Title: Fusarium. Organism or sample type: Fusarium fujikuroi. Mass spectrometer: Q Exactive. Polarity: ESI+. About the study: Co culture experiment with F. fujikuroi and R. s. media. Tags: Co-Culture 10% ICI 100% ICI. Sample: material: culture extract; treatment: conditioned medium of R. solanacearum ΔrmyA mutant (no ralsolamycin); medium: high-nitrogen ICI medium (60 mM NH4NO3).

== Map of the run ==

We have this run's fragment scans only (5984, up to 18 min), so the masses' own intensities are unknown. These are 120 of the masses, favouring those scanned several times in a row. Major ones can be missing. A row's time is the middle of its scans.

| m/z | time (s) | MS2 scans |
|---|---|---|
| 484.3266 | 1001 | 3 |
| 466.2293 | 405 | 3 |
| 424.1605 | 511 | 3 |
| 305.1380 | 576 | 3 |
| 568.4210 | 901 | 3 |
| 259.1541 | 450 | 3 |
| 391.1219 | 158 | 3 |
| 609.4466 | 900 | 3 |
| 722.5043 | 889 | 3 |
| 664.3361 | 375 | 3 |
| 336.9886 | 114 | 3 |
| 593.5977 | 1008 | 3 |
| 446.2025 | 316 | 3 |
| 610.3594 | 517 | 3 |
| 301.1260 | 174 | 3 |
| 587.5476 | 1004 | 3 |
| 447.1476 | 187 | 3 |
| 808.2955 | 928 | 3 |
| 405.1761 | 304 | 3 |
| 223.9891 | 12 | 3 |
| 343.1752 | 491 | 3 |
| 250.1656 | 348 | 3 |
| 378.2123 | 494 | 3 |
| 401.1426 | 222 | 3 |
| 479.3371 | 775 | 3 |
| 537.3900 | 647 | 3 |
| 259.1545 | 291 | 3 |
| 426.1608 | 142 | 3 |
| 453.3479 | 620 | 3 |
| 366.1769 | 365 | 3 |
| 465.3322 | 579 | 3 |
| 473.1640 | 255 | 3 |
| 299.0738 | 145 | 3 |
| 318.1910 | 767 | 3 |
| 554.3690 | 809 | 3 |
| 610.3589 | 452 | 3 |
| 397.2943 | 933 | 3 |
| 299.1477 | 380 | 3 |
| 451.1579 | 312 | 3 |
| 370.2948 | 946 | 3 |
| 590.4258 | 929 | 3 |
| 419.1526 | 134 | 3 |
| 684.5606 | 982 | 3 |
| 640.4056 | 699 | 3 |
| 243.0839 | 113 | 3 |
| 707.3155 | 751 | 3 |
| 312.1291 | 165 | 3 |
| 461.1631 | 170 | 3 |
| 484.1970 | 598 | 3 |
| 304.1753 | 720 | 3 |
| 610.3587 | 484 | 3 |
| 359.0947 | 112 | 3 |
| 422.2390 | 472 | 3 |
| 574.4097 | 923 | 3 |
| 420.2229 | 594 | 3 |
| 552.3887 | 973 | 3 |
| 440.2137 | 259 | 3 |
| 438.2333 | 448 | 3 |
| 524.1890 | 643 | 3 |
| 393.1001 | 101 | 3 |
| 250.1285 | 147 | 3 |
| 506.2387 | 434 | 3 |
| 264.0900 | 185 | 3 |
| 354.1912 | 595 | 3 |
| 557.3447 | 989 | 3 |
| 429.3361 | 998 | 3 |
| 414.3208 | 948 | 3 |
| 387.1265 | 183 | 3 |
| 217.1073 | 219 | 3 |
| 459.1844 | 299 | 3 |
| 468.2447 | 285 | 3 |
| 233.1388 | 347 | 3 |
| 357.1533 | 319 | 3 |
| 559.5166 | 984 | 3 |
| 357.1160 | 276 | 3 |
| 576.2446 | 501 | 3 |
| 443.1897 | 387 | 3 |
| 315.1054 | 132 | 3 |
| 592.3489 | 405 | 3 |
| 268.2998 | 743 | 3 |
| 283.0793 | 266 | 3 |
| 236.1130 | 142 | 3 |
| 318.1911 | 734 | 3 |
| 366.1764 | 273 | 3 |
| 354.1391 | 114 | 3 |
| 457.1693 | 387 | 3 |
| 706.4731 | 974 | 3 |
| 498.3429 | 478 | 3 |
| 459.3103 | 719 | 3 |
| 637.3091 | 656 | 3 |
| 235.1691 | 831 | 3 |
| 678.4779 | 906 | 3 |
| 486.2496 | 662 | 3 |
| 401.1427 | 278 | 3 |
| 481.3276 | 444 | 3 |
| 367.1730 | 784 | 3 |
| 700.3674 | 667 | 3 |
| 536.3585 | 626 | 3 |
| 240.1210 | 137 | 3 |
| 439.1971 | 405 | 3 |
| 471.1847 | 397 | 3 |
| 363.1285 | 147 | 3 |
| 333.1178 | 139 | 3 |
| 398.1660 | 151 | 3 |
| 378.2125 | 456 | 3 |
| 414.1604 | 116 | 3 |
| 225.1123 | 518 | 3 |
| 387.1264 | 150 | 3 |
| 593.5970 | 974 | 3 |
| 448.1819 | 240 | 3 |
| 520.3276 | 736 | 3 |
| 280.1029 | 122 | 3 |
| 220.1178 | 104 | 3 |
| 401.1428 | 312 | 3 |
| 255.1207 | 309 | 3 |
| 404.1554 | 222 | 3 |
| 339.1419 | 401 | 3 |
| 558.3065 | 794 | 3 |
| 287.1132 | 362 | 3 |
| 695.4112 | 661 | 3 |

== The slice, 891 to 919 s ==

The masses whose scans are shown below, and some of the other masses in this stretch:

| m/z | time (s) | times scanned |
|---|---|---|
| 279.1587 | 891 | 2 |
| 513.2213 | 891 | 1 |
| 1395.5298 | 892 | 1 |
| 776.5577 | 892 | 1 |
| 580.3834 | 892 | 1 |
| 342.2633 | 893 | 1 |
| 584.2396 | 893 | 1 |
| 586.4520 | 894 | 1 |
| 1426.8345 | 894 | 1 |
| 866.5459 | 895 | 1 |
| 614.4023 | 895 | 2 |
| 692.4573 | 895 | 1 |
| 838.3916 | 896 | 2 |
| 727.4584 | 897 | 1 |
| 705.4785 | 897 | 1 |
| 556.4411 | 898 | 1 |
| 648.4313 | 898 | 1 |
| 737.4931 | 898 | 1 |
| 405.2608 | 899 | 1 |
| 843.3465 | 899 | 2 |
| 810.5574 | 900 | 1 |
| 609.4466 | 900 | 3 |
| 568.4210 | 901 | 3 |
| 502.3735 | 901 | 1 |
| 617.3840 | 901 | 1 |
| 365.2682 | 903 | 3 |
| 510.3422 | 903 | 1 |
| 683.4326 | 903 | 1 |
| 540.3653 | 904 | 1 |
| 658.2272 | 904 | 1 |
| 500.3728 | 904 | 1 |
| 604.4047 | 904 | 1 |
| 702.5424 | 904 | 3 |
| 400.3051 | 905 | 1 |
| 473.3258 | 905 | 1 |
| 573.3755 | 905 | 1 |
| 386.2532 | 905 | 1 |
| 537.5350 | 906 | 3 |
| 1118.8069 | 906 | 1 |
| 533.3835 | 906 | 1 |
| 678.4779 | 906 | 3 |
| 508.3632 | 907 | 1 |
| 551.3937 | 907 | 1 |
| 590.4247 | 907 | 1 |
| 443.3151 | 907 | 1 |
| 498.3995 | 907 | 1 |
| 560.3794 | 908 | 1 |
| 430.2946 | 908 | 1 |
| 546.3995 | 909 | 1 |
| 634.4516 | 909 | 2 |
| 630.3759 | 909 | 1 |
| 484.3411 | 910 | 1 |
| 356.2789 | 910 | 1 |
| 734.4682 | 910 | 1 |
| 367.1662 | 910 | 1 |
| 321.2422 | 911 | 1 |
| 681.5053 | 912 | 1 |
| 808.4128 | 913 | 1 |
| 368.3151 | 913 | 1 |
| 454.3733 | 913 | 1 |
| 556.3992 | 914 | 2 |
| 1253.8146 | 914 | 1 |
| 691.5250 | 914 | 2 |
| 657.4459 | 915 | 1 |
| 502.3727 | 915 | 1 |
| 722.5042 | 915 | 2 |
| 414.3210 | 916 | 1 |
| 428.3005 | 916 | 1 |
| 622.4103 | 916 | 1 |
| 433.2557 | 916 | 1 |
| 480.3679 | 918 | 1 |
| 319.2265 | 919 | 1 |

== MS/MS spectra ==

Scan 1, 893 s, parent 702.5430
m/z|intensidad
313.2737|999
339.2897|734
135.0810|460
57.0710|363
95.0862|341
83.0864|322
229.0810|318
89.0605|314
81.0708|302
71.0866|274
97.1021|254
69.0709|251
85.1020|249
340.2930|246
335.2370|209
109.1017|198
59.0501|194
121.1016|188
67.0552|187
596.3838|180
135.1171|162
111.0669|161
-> Fragments: 339.2897 C21H39O3+, 313.2737 C19H37O3+. Ion formula C39H77NO7P+; adduct and structure open. Estimated probability 0.99.

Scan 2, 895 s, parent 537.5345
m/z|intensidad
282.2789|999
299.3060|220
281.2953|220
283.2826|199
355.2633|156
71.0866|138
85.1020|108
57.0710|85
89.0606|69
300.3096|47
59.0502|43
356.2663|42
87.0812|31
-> [M+H]+ of C34H68N2O2; a weak lead is N-[2-(hexadecanoylamino)ethyl]hexadecanamide, CCCCCCCCCCCCCCCC(=O)NCCNC(=O)CCCCCCCCCCCCCCC or something close to it. Estimated probability 0.64. Class: Fatty Acyls.

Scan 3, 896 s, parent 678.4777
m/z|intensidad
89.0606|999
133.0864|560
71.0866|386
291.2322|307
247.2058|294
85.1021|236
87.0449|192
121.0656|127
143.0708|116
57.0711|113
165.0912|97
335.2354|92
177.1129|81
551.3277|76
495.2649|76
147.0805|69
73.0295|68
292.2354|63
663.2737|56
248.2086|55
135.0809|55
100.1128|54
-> Likely formula C35H64O11 ([M+NH4]+, ion C35H68NO11+). Estimated probability 0.96.
Candidates for C35H64O11 [M+NH4]+, with the chance of each:
  0.29 CCCCCCCCCc1ccc(OCCOCCOCCOCCOCCOCCOCCOCCOCCOCCO)cc1
  0.14 CCCCCCC(C)(C)c1ccc(OCCOCCOCCOCCOCCOCCOCCOCCOCCOCCO)cc1
  0.06 CC(C)C(C)CC(C)(C)c1ccc(OCCOCCOCCOCCOCCOCCOCCOCCOCCOCCO)cc1
  0.03 CC(C)CCCCCCc1ccc(OCCOCCOCCOCCOCCOCCOCCOCCOCCOCCO)cc1
  0.48 something else

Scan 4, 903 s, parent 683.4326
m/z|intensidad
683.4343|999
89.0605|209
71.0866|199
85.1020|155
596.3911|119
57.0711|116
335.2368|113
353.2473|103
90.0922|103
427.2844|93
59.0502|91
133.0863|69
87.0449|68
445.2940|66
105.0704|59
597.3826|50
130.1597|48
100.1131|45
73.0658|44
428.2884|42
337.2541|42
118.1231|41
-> Comes out with scan 3, and together they fit one molecule, C35H64O11, as [M+NH4]+ there and [M+Na]+ here. [M+Na]+ of C35H64O11; a weak lead is CC(C)CCCCCCc1ccc(OCCOCCOCCOCCOCCOCCOCCOCCOCCOCCO)cc1 or something close to it. Another ion of the same compound would help confirm this. Estimated probability 0.52.

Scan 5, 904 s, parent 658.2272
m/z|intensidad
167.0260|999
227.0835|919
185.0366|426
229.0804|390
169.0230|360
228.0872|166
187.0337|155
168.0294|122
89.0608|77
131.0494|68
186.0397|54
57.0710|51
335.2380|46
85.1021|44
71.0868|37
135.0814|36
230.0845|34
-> Small ions: 89.0608 C4H9O2+, 57.0710 C4H9+. No confident formula. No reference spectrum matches.

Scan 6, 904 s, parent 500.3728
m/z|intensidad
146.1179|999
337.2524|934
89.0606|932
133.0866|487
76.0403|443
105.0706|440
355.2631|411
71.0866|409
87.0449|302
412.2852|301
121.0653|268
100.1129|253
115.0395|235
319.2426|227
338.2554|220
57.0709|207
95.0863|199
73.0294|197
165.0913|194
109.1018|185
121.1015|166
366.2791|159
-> Ion formula C31H50NO4+; adduct and structure open. Another ion of the same compound would help confirm this. Estimated probability 0.92.

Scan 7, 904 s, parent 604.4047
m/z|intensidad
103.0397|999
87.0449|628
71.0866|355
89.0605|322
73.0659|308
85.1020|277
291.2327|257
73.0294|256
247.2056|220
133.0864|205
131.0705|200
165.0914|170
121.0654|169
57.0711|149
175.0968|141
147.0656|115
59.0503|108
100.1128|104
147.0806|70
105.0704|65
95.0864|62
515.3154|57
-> Fragment formulas: 103.0397 C4H7O3+, 89.0605 C4H9O2+, 87.0449 C4H7O2+, 71.0866 C5H11+. Ion formula C31H58NO10+; adduct and structure open. Estimated probability 1.00.

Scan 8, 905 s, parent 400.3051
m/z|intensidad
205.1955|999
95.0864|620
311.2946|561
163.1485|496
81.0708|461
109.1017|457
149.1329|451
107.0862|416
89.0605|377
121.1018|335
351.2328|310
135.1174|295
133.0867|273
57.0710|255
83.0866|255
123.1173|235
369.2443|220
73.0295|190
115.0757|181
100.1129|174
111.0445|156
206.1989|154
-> Peaks explained: 311.2946 C20H39O2+, 205.1955 C15H25+, 95.0864 C7H11+. Best ion formula, uncertain: C22H42NO5+. Estimated probability 0.60.

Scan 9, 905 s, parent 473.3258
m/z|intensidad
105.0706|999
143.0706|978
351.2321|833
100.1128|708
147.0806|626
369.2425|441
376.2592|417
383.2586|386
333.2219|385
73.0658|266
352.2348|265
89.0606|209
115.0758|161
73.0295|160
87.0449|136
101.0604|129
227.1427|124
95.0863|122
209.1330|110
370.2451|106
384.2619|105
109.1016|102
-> Small ions: 105.0706 C8H9+, 100.1128 C6H14N+, 89.0606 C4H9O2+, 73.0658 C4H9O+, 73.0295 C3H5O2+. Possible markers: 89.0606 (polyethylene glycol unit). No confident formula. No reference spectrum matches.

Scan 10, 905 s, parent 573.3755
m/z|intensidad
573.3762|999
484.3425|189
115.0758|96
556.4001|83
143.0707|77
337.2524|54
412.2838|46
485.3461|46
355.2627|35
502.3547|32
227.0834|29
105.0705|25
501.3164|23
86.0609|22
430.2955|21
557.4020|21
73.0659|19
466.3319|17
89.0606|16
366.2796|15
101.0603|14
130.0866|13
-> Likely formula C32H54O7 ([M+Na]+, ion C32H54NaO7+). Another ion of the same compound would help confirm this. Estimated probability 0.79.

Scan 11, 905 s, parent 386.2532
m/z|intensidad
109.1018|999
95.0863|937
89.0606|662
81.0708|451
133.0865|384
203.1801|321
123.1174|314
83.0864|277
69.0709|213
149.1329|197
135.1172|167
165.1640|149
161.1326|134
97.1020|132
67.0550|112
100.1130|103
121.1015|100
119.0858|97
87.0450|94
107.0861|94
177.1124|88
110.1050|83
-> Likely formula C20H32O6 ([M+NH4]+, ion C20H36NO6+). Estimated probability 0.85.

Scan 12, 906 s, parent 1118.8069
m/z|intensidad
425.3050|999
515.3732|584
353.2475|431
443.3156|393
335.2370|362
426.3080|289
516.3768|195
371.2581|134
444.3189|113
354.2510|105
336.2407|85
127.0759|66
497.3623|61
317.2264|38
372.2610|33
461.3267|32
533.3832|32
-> Likely formula C32H54O7 ([2M+NH4]+, ion C64H112NO14+). Another ion of the same compound would help confirm this. Estimated probability 0.81.

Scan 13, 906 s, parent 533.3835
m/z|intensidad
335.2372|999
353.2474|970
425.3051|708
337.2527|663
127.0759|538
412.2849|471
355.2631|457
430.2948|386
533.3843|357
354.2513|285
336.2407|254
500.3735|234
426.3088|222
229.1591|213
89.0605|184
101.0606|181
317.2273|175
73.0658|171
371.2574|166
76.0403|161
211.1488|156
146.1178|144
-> Elutes with scan 12, and the two masses fit one molecule, C32H54O7, as [2M+NH4]+ there and [M+H-H2O]+ here. The ion is then C32H53O6+.

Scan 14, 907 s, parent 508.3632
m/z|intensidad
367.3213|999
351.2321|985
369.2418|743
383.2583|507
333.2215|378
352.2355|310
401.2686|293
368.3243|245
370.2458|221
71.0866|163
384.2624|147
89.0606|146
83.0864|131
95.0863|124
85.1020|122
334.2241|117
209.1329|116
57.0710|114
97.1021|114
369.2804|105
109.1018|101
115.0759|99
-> Best ion formula, uncertain: C29H50NO6+. This scan alone may not settle the call. Some main peaks are unassigned, so the spectrum may be mixed.

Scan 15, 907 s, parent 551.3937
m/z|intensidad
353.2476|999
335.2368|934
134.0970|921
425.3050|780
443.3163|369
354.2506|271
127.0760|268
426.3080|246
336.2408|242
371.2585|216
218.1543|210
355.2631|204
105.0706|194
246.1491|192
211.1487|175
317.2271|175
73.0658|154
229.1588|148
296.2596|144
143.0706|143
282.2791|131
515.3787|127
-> Appears at about the same time as scan 10, and the two masses fit one molecule, C32H54O7, as [M+Na]+ there and [M+H]+ here. So this ion is probably C32H55O7+.

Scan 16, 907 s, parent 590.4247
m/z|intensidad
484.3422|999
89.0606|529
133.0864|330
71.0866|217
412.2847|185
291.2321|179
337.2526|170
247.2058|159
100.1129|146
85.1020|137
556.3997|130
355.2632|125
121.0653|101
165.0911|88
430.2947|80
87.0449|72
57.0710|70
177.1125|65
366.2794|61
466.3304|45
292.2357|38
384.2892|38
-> Assigned product ions: 291.2321 C19H31O2+, 247.2058 C17H27O+, 71.0866 C5H11+. [M+NH4]+ of C31H56O9; a weak lead is CCCCCCCCCc1ccc(OCCOCCOCCOCCOCCOCCOCCOCCO)cc1 or something close to it. Estimated probability 0.52.
Candidates for C31H56O9 [M+NH4]+, with the chance of each:
  0.16 CCCCCCCCCc1ccc(OCCOCCOCCOCCOCCOCCOCCOCCO)cc1
  0.84 something else

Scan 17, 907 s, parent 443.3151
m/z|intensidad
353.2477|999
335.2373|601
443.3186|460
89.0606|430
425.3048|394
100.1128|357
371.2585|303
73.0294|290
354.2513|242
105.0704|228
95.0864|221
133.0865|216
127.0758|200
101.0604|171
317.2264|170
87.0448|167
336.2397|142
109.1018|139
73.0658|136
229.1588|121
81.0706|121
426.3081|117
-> Neutral losses: H2O to 425.3048. Best ion formula, uncertain: C28H43O4+. Estimated probability 0.84.

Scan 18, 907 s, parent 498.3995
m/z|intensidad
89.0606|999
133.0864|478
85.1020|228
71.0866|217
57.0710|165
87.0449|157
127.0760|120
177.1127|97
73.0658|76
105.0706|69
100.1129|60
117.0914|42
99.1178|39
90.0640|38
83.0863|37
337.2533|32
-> Assigned product ions: 133.0864 C6H13O3+, 89.0606 C4H9O2+, 87.0449 C4H7O2+, 85.1020 C6H13+, 71.0866 C5H11+, 57.0710 C4H9+. Likely formula C25H52O8 ([M+NH4]+, ion C25H56NO8+). Estimated probability 0.95.
Candidates for C25H52O8 [M+NH4]+, with the chance of each:
  0.47 CCCCCCCCCCCOCCOCCOCCOCCOCCOCCOCCO
  0.53 something else

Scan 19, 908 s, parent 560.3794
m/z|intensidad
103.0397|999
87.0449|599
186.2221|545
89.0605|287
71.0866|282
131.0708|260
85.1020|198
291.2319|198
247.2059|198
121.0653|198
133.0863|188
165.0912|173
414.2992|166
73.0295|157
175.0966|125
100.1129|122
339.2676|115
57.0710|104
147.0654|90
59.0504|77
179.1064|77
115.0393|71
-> Assigned product ions: 103.0397 C4H7O3+, 87.0449 C4H7O2+. Ion formula C29H54NO9+; adduct and structure open. Estimated probability 0.91.

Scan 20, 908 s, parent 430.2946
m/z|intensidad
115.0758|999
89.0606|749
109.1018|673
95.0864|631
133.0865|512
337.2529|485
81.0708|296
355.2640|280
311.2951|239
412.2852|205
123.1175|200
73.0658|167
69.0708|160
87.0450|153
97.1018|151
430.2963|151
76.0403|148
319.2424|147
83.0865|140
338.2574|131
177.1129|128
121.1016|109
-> Neutral losses: H2O to 412.2852, C2H5NO2 to 355.2640. Fragments: 115.0758 C6H11O2+, 109.1018 C8H13+, 95.0864 C7H11+. Best ion formula, uncertain: C26H40NO4+. Estimated probability 0.85.

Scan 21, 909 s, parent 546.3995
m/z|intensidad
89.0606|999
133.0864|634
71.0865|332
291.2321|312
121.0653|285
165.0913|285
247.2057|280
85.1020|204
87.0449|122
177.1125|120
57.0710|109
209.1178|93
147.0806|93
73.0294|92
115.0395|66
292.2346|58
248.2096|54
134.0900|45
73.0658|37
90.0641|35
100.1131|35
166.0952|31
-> Assigned ions: 291.2321 C19H31O2+, 247.2057 C17H27O+, 165.0913 C10H13O2+, 121.0653 C8H9O+, 85.1020 C6H13+, 71.0865 C5H11+. [M+NH4]+ of C29H52O8; a weak lead is CCCCCCCCCc1ccc(OCCOCCOCCOCCOCCOCCOCCO)cc1 or something close to it. Estimated probability 0.52. Class: Benzene and substituted derivatives.
Candidates for C29H52O8 [M+NH4]+, with the chance of each:
  0.22 CCCCCCCCCc1ccc(OCCOCCOCCOCCOCCOCCOCCO)cc1
  0.18 CCCCCCC(C)(C)c1ccc(OCCOCCOCCOCCOCCOCCOCCO)cc1
  0.60 something else

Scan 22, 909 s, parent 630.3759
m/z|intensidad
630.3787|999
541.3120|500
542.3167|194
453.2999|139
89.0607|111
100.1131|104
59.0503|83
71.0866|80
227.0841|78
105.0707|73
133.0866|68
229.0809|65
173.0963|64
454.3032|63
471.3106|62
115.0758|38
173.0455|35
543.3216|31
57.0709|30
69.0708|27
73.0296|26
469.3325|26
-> Likely formula C34H57NO7 ([M+K]+, ion C34H57KNO7+). Another ion of the same compound would help confirm this. Estimated probability 0.71.

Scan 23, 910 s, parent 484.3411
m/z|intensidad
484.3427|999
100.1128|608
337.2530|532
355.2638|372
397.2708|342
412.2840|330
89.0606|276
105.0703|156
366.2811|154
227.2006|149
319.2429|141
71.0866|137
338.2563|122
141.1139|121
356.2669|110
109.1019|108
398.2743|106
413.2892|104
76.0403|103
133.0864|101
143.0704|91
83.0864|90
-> Best ion formula, uncertain: C30H46NO4+. Another ion of the same compound would help confirm this. Estimated probability 0.78.

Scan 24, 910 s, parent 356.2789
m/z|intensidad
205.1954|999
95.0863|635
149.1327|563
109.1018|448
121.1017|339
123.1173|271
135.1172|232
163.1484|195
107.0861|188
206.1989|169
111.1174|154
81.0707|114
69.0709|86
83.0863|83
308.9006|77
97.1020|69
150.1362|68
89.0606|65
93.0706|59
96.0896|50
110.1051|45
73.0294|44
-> Fragments: 205.1954 C15H25+, 95.0863 C7H11+. Likely formula C20H34O4 ([M+NH4]+, ion C20H38NO4+). Estimated probability 0.97.

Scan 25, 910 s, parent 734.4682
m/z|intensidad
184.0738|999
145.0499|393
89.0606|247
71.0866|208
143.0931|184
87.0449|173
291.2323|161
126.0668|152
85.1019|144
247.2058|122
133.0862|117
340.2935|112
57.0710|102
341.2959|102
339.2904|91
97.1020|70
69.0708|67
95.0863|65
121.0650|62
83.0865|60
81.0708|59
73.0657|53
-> Small ions: 89.0606 C4H9O2+, 87.0449 C4H7O2+, 85.1019 C6H13+, 71.0866 C5H11+, 57.0710 C4H9+. Possible markers: 89.0606 (polyethylene glycol unit). No confident formula. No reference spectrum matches.

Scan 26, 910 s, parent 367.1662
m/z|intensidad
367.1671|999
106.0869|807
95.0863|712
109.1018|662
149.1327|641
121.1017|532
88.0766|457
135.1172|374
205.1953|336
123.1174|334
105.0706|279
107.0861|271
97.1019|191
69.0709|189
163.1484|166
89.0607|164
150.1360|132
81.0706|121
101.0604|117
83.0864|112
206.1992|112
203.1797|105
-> Small ions: 149.1327 C11H17+, 121.1017 C9H13+, 109.1018 C8H13+, 106.0869 C4H12NO2+, 95.0863 C7H11+. Tentative formulas, best first: C21H23N2O4+, score 0.16. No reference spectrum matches.

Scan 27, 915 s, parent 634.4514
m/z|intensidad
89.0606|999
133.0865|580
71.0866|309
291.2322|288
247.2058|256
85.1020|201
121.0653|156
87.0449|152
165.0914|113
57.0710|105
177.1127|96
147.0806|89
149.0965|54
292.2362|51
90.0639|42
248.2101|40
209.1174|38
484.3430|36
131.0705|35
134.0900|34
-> Fragments: 133.0865 C6H13O3+, 89.0606 C4H9O2+. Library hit: Nonoxynol-9; C33H60O10; [M+NH4]+; CCCCCCCCCc1ccc(OCCOCCOCCOCCOCCOCCOCCOCCOCCO)cc1.

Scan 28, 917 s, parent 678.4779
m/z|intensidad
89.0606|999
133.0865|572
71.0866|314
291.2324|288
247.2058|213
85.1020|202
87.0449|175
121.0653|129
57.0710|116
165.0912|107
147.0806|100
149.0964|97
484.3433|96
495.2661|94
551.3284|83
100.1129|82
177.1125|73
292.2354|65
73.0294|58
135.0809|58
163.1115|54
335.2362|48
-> This mass peaks at the same time as that of scan 4, and together they fit one molecule, C35H64O11, as [M+Na]+ there and [M+NH4]+ here. The ion is then C35H68NO11+.
Candidates for C35H64O11 [M+NH4]+, with the chance of each:
  0.29 CCCCCCCCCc1ccc(OCCOCCOCCOCCOCCOCCOCCOCCOCCOCCO)cc1
  0.14 CCCCCCC(C)(C)c1ccc(OCCOCCOCCOCCOCCOCCOCCOCCOCCOCCO)cc1
  0.06 CC(C)C(C)CC(C)(C)c1ccc(OCCOCCOCCOCCOCCOCCOCCOCCOCCOCCO)cc1
  0.03 CC(C)CCCCCCc1ccc(OCCOCCOCCOCCOCCOCCOCCOCCOCCOCCO)cc1
  0.48 something else

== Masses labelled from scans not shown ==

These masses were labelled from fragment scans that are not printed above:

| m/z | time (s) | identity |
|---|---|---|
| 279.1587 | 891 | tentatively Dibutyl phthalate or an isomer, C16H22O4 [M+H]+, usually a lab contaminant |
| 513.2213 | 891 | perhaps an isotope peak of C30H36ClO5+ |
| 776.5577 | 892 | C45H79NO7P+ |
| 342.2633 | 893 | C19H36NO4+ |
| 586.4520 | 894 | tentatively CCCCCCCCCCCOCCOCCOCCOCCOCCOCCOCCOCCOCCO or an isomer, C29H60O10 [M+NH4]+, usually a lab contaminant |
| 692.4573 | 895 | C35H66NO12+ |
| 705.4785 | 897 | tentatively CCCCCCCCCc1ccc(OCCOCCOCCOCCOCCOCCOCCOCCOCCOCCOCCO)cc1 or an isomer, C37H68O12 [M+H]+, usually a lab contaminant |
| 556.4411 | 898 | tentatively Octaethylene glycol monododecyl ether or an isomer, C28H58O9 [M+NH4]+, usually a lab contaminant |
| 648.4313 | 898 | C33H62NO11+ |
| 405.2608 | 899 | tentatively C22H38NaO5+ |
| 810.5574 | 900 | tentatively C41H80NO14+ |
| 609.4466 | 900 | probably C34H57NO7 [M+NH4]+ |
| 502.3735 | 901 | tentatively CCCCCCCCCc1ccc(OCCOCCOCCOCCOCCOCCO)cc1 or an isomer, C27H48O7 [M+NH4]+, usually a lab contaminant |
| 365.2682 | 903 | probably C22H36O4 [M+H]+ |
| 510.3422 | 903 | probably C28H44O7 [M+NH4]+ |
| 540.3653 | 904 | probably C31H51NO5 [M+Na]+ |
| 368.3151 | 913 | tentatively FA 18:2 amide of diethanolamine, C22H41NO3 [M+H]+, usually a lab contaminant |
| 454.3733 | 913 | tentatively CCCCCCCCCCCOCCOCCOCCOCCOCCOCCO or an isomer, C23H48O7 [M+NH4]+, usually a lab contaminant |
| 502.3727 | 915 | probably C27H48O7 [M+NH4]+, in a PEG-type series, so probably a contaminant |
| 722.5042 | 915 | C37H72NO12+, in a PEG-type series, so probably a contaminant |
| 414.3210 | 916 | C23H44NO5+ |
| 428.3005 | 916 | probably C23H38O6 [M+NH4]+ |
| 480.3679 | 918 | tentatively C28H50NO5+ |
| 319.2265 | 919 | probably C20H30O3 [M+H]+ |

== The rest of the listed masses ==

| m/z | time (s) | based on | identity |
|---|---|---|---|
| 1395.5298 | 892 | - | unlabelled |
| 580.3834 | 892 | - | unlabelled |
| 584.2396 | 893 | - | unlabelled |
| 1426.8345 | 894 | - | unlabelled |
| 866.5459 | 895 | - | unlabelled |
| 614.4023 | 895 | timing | probably [M+Na]+ of the molecule that gives 609.4466 (C34H57NO7) |
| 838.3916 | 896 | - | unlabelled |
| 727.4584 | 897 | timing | probably [M+Na]+ of the molecule that gives 705.4785 (C37H68O12), usually a lab contaminant |
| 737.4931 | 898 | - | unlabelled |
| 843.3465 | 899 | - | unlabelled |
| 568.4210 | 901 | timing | probably [M+NH4]+ of the molecule that gives 573.3755 (C32H54O7) |
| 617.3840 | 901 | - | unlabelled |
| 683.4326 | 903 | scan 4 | tentatively CC(C)CCCCCCc1ccc(OCCOCCOCCOCCOCCOCCOCCOCCOCCOCCO)cc1 or an isomer, C35H64O11 [M+Na]+, usually a lab contaminant |
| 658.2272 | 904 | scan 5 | unlabelled |
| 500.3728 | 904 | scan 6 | probably C31H50NO4+ |
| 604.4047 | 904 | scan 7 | C31H58NO10+ |
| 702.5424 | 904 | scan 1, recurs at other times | C39H77NO7P+ (perhaps background, or a peak's tail) |
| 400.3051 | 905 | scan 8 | tentatively C22H42NO5+ |
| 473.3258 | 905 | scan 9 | unlabelled |
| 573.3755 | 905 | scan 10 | probably C32H54O7 [M+Na]+ |
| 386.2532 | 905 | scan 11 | probably C20H32O6 [M+NH4]+ |
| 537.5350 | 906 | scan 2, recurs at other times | tentatively N-[2-(hexadecanoylamino)ethyl]hexadecanamide or an isomer, C34H68N2O2 [M+H]+, usually a lab contaminant (perhaps background, or a peak's tail) |
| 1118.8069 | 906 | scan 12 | probably C32H54O7 [2M+NH4]+ |
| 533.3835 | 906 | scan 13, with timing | probably [M+H-H2O]+ of the molecule that gives 1118.8069 (C32H54O7) |
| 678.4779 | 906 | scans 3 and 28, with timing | probably [M+NH4]+ of the molecule that gives 683.4326 (C35H64O11), usually a lab contaminant |
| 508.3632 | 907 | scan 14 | tentatively C29H50NO6+ (the spectrum may be mixed) |
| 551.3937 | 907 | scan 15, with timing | probably [M+H]+ of the molecule that gives 573.3755 (C32H54O7) |
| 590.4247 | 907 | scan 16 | tentatively CCCCCCCCCc1ccc(OCCOCCOCCOCCOCCOCCOCCOCCO)cc1 or an isomer, C31H56O9 [M+NH4]+, usually a lab contaminant |
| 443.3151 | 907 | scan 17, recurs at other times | tentatively C28H43O4+ (perhaps background, or a peak's tail) |
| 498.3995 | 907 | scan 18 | probably C25H52O8 [M+NH4]+ |
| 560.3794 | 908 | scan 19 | C29H54NO9+ |
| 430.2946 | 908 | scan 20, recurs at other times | tentatively C26H40NO4+ (perhaps background, or a peak's tail) |
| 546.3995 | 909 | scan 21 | tentatively CCCCCCCCCc1ccc(OCCOCCOCCOCCOCCOCCOCCO)cc1 or an isomer, C29H52O8 [M+NH4]+, usually a lab contaminant |
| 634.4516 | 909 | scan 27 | putatively Nonoxynol-9, C33H60O10 [M+NH4]+, usually a lab contaminant |
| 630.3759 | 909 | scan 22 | probably C34H57NO7 [M+K]+ |
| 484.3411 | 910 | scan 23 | tentatively C30H46NO4+ |
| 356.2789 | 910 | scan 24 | probably C20H34O4 [M+NH4]+ |
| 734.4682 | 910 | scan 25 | unlabelled |
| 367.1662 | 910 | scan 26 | unlabelled |
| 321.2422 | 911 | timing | probably [M+H-H2O]+ of the molecule that gives 356.2789 (C20H34O4) |
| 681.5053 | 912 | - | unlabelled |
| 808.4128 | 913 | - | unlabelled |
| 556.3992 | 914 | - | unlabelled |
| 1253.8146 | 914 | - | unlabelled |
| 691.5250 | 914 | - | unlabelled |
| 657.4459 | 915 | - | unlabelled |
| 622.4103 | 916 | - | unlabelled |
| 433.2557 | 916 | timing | probably [M+Na]+ of the molecule that gives 428.3005 (C23H38O6) |

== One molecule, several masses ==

- At 897 s, 2 masses probably come from one molecule, tentatively CCCCCCCCCc1ccc(OCCOCCOCCOCCOCCOCCOCCOCCOCCOCCOCCO)cc1 or an isomer (C37H68O12), usually a lab contaminant: 705.4785 [M+H]+ and 727.4584 [M+Na]+.
- At 900 s, 2 masses probably come from one molecule, C34H57NO7: 609.4466 [M+NH4]+ and 614.4023 [M+Na]+.
- At 903 s, 2 masses probably come from one molecule, tentatively CC(C)CCCCCCc1ccc(OCCOCCOCCOCCOCCOCCOCCOCCOCCOCCO)cc1 or an isomer (C35H64O11), usually a lab contaminant: 683.4326 [M+Na]+ and 678.4779 [M+NH4]+.
- At 905 s, 3 masses probably come from one molecule, C32H54O7: 573.3755 [M+Na]+, 551.3937 [M+H]+ and 568.4210 [M+NH4]+.
- At 906 s, 2 masses probably come from one molecule, C32H54O7: 1118.8069 [2M+NH4]+ and 533.3835 [M+H-H2O]+.
- At 910 s, 2 masses probably come from one molecule, C20H34O4: 356.2789 [M+NH4]+ and 321.2422 [M+H-H2O]+.
- At 916 s, 2 masses probably come from one molecule, C23H38O6: 428.3005 [M+NH4]+ and 433.2557 [M+Na]+.